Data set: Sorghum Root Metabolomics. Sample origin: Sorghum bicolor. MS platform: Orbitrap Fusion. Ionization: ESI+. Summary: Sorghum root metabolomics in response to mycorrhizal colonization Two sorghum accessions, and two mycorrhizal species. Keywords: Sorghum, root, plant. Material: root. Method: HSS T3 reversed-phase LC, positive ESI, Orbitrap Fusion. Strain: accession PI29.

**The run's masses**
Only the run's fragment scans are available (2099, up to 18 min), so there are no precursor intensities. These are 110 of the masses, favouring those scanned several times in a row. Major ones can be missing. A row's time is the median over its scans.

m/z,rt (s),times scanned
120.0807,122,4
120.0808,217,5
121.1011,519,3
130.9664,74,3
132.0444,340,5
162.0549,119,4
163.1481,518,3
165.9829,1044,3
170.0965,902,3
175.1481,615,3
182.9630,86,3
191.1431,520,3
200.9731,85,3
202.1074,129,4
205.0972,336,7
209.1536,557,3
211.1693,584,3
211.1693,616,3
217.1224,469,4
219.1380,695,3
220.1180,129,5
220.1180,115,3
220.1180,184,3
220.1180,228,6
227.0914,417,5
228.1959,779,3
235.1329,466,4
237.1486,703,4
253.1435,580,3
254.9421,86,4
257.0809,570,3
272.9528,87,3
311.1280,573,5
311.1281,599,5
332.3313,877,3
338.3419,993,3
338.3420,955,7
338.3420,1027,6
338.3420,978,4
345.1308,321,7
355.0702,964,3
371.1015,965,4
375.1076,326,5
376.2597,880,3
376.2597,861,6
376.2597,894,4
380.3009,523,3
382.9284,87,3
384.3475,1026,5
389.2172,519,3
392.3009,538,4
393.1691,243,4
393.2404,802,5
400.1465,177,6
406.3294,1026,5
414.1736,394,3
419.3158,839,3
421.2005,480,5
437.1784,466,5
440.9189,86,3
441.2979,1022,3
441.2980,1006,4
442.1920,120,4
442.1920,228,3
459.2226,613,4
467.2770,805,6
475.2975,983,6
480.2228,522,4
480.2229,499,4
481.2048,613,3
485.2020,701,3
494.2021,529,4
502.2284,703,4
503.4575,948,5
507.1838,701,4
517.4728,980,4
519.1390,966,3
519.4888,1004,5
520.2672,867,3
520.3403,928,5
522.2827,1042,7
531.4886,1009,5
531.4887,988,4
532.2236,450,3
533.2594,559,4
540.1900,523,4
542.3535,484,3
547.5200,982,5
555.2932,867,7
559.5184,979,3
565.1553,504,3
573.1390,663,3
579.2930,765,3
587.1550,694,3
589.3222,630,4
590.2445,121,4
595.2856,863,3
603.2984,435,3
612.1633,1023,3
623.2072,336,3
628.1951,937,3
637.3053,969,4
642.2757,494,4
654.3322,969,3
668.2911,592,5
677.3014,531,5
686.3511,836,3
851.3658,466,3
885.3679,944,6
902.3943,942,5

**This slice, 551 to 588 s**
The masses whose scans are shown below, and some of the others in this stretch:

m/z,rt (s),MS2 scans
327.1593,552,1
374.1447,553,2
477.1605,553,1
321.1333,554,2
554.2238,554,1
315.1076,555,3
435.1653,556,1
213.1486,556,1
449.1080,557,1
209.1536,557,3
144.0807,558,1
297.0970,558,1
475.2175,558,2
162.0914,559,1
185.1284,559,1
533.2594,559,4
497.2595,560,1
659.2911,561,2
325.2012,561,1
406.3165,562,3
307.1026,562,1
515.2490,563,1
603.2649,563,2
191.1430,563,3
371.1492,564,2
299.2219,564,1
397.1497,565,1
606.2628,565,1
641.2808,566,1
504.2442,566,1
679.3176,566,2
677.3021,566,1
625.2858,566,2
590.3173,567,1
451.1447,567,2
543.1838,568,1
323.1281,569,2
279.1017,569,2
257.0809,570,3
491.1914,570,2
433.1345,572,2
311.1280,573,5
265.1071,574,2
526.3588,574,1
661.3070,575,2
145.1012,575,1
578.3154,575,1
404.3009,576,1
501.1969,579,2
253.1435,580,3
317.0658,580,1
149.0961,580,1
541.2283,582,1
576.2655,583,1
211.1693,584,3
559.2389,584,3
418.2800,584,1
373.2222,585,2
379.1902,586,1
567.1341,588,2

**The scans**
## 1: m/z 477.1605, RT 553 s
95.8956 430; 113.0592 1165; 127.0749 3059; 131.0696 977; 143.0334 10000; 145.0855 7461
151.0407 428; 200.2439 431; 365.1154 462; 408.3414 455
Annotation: Best ion formula, uncertain: C20H29O13+.
Peaks:
  113.0592 C6H9O2+
  127.0749 C7H11O2+
  131.0696 C6H11O3+
  143.0334 C6H7O4+
  145.0855 C7H13O3+

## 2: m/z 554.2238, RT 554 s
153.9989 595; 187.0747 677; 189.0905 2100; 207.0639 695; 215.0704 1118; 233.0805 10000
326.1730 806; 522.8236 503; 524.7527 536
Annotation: Ion C26H36NO12+, likely [M+NH4]+ of C26H32O12; structure open.
Peaks:
  187.0747 C12H11O2+
  189.0905 C12H13O2+
  207.0639 C11H11O4+
  215.0704 C13H11O3+
  233.0805 C13H13O4+
  326.1730 C20H24NO3+

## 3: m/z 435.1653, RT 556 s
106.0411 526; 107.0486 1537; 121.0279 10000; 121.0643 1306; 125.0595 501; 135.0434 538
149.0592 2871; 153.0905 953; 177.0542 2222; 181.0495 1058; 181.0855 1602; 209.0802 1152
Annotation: Composition C22H27O9+; not identified further.
Peaks:
  107.0486 C7H7O+
  121.0279 C7H5O2+
  121.0643 C8H9O+
  125.0595 C7H9O2+
  135.0434 C8H7O2+
  149.0592 C9H9O2+
  153.0905 C9H13O2+
  177.0542 C10H9O3+
  181.0495 C9H9O4+
  181.0855 C10H13O3+
  209.0802 C11H13O4+
Chance of each structure for C22H26O9 [M+H]+:
  Inflatin D, COc1cc(=O)oc2c1C(OC1OC(C)C(C)c3oc(=O)cc(OC)c31)OC(C)C2C: 0.12
  something else: 0.88

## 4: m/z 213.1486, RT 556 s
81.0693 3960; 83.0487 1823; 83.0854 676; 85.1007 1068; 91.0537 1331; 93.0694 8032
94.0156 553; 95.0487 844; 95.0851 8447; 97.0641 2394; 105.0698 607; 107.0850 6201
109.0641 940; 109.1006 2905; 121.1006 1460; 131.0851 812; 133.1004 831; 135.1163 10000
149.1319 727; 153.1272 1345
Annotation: Composition C12H21O3+; not identified further.
Peaks:
  81.0693 C6H9+
  83.0487 C5H7O+
  83.0854 C6H11+
  85.1007 C6H13+
  91.0537 C7H7+
  93.0694 C7H9+
  95.0487 C6H7O+
  95.0851 C7H11+
  97.0641 C6H9O+
  105.0698 C8H9+
  107.0850 C8H11+
  109.0641 C7H9O+
  109.1006 C8H13+
  121.1006 C9H13+ (C3H8O3 lost)
  131.0851 C10H11+
  133.1004 C10H13+
  135.1163 C10H15+ (C2H6O3 lost)
  149.1319 C11H17+ (CH2O2 + H2O lost)
  153.1272 C10H17O+ (C2H4O2 lost)

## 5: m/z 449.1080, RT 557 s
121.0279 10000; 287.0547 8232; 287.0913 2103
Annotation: Composition C21H21O11+; not identified further. Class: Flavonoids.
Peaks:
  121.0279 C7H5O2+
  287.0547 C15H11O6+
  287.0913 C16H15O5+

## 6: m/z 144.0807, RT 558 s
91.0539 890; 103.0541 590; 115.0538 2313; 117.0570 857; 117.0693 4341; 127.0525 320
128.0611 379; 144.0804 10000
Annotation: Composition C10H10N+; not identified further.
Peaks:
  91.0539 C7H7+ (C3H3N lost)
  103.0541 C8H7+ (C2H3N lost)
  115.0538 C9H7+ (CH3N lost)
  117.0570 C8H7N+•
  117.0693 C9H9+ (HCN lost)
  144.0804 C10H10N+ precursor

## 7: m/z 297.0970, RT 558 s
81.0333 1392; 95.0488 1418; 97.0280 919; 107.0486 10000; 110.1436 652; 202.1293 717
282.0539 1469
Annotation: Composition C14H17O7+; not identified further.
Peaks:
  81.0333 C5H5O+
  95.0488 C6H7O+
  97.0280 C5H5O2+
  107.0486 C7H7O+

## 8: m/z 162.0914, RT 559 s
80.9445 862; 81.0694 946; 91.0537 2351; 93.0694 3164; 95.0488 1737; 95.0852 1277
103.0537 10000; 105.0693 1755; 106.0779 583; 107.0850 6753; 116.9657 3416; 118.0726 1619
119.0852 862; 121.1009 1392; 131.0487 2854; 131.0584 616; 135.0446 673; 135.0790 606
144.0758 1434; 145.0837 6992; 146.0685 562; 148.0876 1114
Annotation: Composition C10H12NO+; not identified further.
Peaks:
  81.0694 C6H9+ (C4H3NO lost)
  91.0537 C7H7+ (C3H5NO lost)
  93.0694 C7H9+ (C3H3NO lost)
  95.0488 C6H7O+ (C4H5N lost)
  95.0852 C7H11+ (C3HNO lost)
  103.0537 C8H7+ (C2H5NO lost)
  105.0693 C8H9+ (C2H3NO lost)
  107.0850 C8H11+ (C2HNO lost)
  119.0852 C9H11+ (HNCO lost)
  131.0487 C9H7O+ (CH5N lost)
  135.0790 C9H11O+ (HCN lost)

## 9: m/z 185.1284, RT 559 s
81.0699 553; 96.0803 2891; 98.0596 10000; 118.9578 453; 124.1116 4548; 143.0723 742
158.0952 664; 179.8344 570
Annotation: Composition C9H17N2O2+; not identified further.
Peaks:
  81.0699 C6H9+
  96.0803 C6H10N+ (C3H7NO2 lost)
  98.0596 C5H8NO+ (C4H9NO lost)
  124.1116 C8H14N+ (CH3NO2 lost)

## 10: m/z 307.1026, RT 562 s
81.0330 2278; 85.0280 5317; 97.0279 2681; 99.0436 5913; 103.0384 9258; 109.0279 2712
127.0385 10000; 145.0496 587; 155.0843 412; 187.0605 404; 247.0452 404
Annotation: Composition C12H19O9+; not identified further.
Peaks:
  81.0330 C5H5O+
  85.0280 C4H5O2+
  97.0279 C5H5O2+
  99.0436 C5H7O2+
  103.0384 C4H7O3+
  109.0279 C6H5O2+
  127.0385 C6H7O3+
  145.0496 C6H9O4+

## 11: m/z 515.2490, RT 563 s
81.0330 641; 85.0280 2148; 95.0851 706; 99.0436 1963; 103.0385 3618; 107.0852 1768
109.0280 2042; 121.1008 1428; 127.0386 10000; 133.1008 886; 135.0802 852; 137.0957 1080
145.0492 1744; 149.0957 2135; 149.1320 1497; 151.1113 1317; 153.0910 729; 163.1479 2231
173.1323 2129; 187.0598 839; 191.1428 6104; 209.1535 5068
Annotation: Ion C25H39O11+, likely [M+H]+ of C25H38O11; structure open.
Peaks:
  81.0330 C5H5O+
  85.0280 C4H5O2+
  95.0851 C7H11+
  99.0436 C5H7O2+
  103.0385 C4H7O3+
  107.0852 C8H11+
  109.0280 C6H5O2+
  121.1008 C9H13+
  127.0386 C6H7O3+
  133.1008 C10H13+
  135.0802 C9H11O+
  137.0957 C9H13O+
  145.0492 C6H9O4+
  149.0957 C10H13O+
  149.1320 C11H17+
  151.1113 C10H15O+
  153.0910 C9H13O2+
  163.1479 C12H19+
  173.1323 C13H17+
  187.0598 C8H11O5+
  191.1428 C13H19O+
  209.1535 C13H21O2+
Chance of each structure for C25H38O11 [M+H]+:
  CC1=CC(=O)CC(C)(C)C1C=CC(C)OC1OC(CO)C(O)C(OC(=O)CC(C)(O)CC(=O)O)C1O (in silico): 0.08
  CC1=CC(=O)CC(C)(C)C1C=CC(C)OC1OC(COC(=O)CC(C)(O)CC(=O)O)C(O)C(O)C1O (in silico): 0.06
  something else: 0.86

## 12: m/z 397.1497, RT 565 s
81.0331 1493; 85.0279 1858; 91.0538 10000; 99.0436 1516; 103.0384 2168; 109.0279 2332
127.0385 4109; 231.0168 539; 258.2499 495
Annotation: Composition C19H25O9+; not identified further.
Peaks:
  81.0331 C5H5O+
  85.0279 C4H5O2+
  91.0538 C7H7+
  99.0436 C5H7O2+
  103.0384 C4H7O3+
  109.0279 C6H5O2+
  127.0385 C6H7O3+

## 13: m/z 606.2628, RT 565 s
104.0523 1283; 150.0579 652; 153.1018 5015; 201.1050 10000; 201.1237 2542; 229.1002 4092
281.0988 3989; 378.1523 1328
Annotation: Ion C25H44N5O8S2+, likely [M+H]+ of C25H43N5O8S2; structure open.
Peaks:
  104.0523 C4H10NS+
  150.0579 C5H12NO2S+
  153.1018 C8H13N2O+
  201.1050 C9H17N2OS+
  281.0988 C18H17OS+
  378.1523 C19H24NO7+

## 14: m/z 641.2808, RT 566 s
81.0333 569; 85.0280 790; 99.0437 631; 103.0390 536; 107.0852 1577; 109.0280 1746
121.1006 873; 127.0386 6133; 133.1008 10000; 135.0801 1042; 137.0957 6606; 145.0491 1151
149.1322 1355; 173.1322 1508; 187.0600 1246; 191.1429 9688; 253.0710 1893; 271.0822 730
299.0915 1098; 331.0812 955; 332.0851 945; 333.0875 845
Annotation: Composition C31H45O14+; not identified further.
Peaks:
  81.0333 C5H5O+
  85.0280 C4H5O2+
  99.0437 C5H7O2+
  103.0390 C4H7O3+
  107.0852 C8H11+
  109.0280 C6H5O2+
  121.1006 C9H13+
  127.0386 C6H7O3+
  133.1008 C10H13+
  135.0801 C9H11O+
  137.0957 C9H13O+
  145.0491 C6H9O4+
  149.1322 C11H17+
  173.1322 C13H17+
  187.0600 C8H11O5+
  191.1429 C13H19O+

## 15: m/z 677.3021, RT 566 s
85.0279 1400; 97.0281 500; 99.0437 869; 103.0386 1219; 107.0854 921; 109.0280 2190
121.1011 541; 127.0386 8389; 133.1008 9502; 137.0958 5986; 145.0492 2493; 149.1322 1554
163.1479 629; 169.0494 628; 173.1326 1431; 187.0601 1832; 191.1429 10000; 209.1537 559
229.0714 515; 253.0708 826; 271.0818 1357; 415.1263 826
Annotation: Ion C31H49O16+, likely [M+H]+ of C31H48O16; structure open.
Peaks:
  85.0279 C4H5O2+
  97.0281 C5H5O2+
  99.0437 C5H7O2+
  103.0386 C4H7O3+
  107.0854 C8H11+
  109.0280 C6H5O2+
  121.1011 C9H13+
  127.0386 C6H7O3+
  133.1008 C10H13+
  137.0958 C9H13O+
  145.0492 C6H9O4+
  149.1322 C11H17+
  163.1479 C12H19+
  169.0494 C8H9O4+
  173.1326 C13H17+
  187.0601 C8H11O5+
  191.1429 C13H19O+
  209.1537 C13H21O2+
Chance of each structure for C31H48O16 [M+H]+:
  CC1=CC(=O)CC(C)(C)C1C=CC(C)OC1OC(COC(=O)CC(C)(O)CC(=O)O)C(O)C(O)C1OC1OC(CO)C(O)C(O)C1O (in silico): 0.11
  something else: 0.89

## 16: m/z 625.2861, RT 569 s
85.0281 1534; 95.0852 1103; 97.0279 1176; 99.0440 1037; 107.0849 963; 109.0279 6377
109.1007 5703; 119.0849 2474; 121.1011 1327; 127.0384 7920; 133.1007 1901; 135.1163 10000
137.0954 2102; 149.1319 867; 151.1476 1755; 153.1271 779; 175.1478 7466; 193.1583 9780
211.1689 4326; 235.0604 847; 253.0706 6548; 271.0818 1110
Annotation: Composition C31H45O13+; not identified further.
Peaks:
  85.0281 C4H5O2+
  95.0852 C7H11+
  97.0279 C5H5O2+
  99.0440 C5H7O2+
  107.0849 C8H11+
  109.0279 C6H5O2+
  109.1007 C8H13+
  119.0849 C9H11+
  121.1011 C9H13+
  127.0384 C6H7O3+
  133.1007 C10H13+
  135.1163 C10H15+
  137.0954 C9H13O+
  149.1319 C11H17+
  151.1476 C11H19+
  153.1271 C10H17O+
  175.1478 C13H19+
  193.1583 C13H21O+
  211.1689 C13H23O2+
  253.0706 C12H13O6+

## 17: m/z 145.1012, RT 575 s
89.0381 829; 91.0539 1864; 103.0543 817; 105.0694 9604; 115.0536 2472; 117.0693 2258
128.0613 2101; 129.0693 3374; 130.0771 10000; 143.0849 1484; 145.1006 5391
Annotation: Composition C11H13+; not identified further.
Peaks:
  89.0381 C7H5+ (C4H8 lost)
  91.0539 C7H7+ (C4H6 lost)
  103.0543 C8H7+ (C3H6 lost)
  105.0694 C8H9+ (C3H4 lost)
  115.0536 C9H7+ (C2H6 lost)
  117.0693 C9H9+ (C2H4 lost)
  129.0693 C10H9+ (CH4 lost)
  130.0771 C10H10+•
  145.1006 C11H13+ precursor

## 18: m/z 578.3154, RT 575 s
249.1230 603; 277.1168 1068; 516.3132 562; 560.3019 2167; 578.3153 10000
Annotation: Best ion formula, uncertain: C25H49NNaO12+. This ion alone may not settle the call.
Peaks:
  516.3132 C24H47NNaO9+ (CH2O3 lost)
  560.3019 C25H47NNaO11+ (H2O lost)
  578.3153 C25H49NNaO12+ precursor

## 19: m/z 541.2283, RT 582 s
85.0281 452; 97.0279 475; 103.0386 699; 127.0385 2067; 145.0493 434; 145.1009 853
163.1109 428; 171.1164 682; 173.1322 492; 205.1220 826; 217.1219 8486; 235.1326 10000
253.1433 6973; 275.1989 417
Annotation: Composition C26H37O12+; not identified further. Class: Saccharolipids.
Peaks:
  85.0281 C4H5O2+
  97.0279 C5H5O2+
  103.0386 C4H7O3+
  127.0385 C6H7O3+
  145.0493 C6H9O4+
  145.1009 C11H13+
  163.1109 C11H15O+
  171.1164 C13H15+
  173.1322 C13H17+
  205.1220 C13H17O2+
  217.1219 C14H17O2+
  235.1326 C14H19O3+
  253.1433 C14H21O4+
  275.1989 C18H27O2+

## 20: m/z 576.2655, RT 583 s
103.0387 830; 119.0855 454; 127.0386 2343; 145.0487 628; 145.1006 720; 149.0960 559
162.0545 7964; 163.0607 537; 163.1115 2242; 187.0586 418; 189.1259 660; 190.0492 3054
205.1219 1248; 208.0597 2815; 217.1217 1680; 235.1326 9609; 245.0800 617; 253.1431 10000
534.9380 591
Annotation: Best ion formula, uncertain: C26H42NO13+.
Peaks:
  103.0387 C4H7O3+
  119.0855 C9H11+
  127.0386 C6H7O3+
  145.0487 C6H9O4+
  145.1006 C11H13+
  149.0960 C10H13O+
  162.0545 C9H8NO2+
  163.1115 C11H15O+
  187.0586 C8H11O5+
  189.1259 C13H17O+
  190.0492 C10H8NO3+
  205.1219 C13H17O2+
  208.0597 C10H10NO4+
  217.1217 C14H17O2+
  235.1326 C14H19O3+
  245.0800 C14H13O4+
  253.1431 C14H21O4+

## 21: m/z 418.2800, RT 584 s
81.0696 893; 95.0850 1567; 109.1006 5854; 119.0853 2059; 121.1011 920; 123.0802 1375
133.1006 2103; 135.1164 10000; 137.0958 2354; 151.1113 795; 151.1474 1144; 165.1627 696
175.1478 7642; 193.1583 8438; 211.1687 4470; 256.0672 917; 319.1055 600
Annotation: Ion C21H40NO7+, likely [M+NH4]+ of C21H36O7; structure open.
Peaks:
  81.0696 C6H9+
  95.0850 C7H11+
  109.1006 C8H13+
  119.0853 C9H11+
  121.1011 C9H13+
  123.0802 C8H11O+
  133.1006 C10H13+
  135.1164 C10H15+
  137.0958 C9H13O+
  151.1113 C10H15O+
  151.1474 C11H19+
  165.1627 C12H21+
  175.1478 C13H19+
  193.1583 C13H21O+
  211.1687 C13H23O2+

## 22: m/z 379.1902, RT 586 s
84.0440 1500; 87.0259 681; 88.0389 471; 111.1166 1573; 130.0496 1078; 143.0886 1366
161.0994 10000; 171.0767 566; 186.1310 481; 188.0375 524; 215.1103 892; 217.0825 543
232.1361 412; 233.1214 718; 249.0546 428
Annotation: Ion C16H31N2O6S+, likely [M+H]+ of C16H30N2O6S; structure open.
Peaks:
  84.0440 C4H6NO+
  87.0259 C4H7S+
  88.0389 C3H6NO2+
  111.1166 C8H15+
  130.0496 C5H8NO3+
  143.0886 C8H15S+
  161.0994 C8H17OS+
  171.0767 C7H11N2O3+
  186.1310 C10H20NS+
  188.0375 C7H10NO3S+
  232.1361 C11H22NO2S+

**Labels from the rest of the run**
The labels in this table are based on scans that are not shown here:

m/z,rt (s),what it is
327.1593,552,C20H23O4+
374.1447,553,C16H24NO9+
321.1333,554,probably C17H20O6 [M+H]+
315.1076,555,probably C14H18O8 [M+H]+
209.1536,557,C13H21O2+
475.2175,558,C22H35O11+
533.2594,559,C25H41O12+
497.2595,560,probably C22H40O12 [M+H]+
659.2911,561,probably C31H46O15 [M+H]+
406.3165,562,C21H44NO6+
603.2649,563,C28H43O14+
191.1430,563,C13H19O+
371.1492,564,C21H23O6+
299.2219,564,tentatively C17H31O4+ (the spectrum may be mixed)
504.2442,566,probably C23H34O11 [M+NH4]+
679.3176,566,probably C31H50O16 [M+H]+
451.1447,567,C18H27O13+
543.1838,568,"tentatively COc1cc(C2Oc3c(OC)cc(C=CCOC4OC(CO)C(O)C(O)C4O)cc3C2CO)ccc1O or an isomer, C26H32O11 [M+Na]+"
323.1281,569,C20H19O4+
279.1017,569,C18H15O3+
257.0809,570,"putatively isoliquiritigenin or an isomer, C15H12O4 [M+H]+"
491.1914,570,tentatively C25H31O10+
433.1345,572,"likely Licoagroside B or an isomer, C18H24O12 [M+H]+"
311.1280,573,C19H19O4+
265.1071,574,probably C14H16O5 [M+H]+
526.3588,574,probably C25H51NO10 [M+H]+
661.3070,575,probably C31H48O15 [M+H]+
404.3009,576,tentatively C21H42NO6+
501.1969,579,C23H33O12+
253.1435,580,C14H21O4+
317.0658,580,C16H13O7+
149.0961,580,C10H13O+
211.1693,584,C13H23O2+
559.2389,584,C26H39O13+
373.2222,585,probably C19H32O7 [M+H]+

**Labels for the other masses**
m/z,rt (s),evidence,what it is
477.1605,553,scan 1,tentatively C20H29O13+
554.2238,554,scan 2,probably C26H32O12 [M+NH4]+
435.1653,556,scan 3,C22H27O9+
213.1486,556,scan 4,C12H21O3+
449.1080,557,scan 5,C21H21O11+
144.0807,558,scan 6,C10H10N+
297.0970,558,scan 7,C14H17O7+
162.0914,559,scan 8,C10H12NO+
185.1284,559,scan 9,C9H17N2O2+
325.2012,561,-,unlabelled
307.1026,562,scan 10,C12H19O9+
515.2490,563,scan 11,probably C25H38O11 [M+H]+
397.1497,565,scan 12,C19H25O9+
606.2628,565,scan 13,probably C25H43N5O8S2 [M+H]+
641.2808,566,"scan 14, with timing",probably [M+H-2H2O]+ of the molecule that gives 677.3021 (C31H48O16)
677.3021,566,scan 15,probably C31H48O16 [M+H]+
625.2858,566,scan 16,C31H45O13+
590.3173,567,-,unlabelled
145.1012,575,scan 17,C11H13+
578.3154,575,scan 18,tentatively C25H49NNaO12+
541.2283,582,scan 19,C26H37O12+
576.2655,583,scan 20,tentatively C26H42NO13+
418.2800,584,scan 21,probably C21H36O7 [M+NH4]+
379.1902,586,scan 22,probably C16H30N2O6S [M+H]+
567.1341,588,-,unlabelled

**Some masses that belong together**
- At 566 s, 2 masses probably come from one molecule, C31H48O16: 677.3021 [M+H]+ and 641.2808 [M+H-2H2O]+.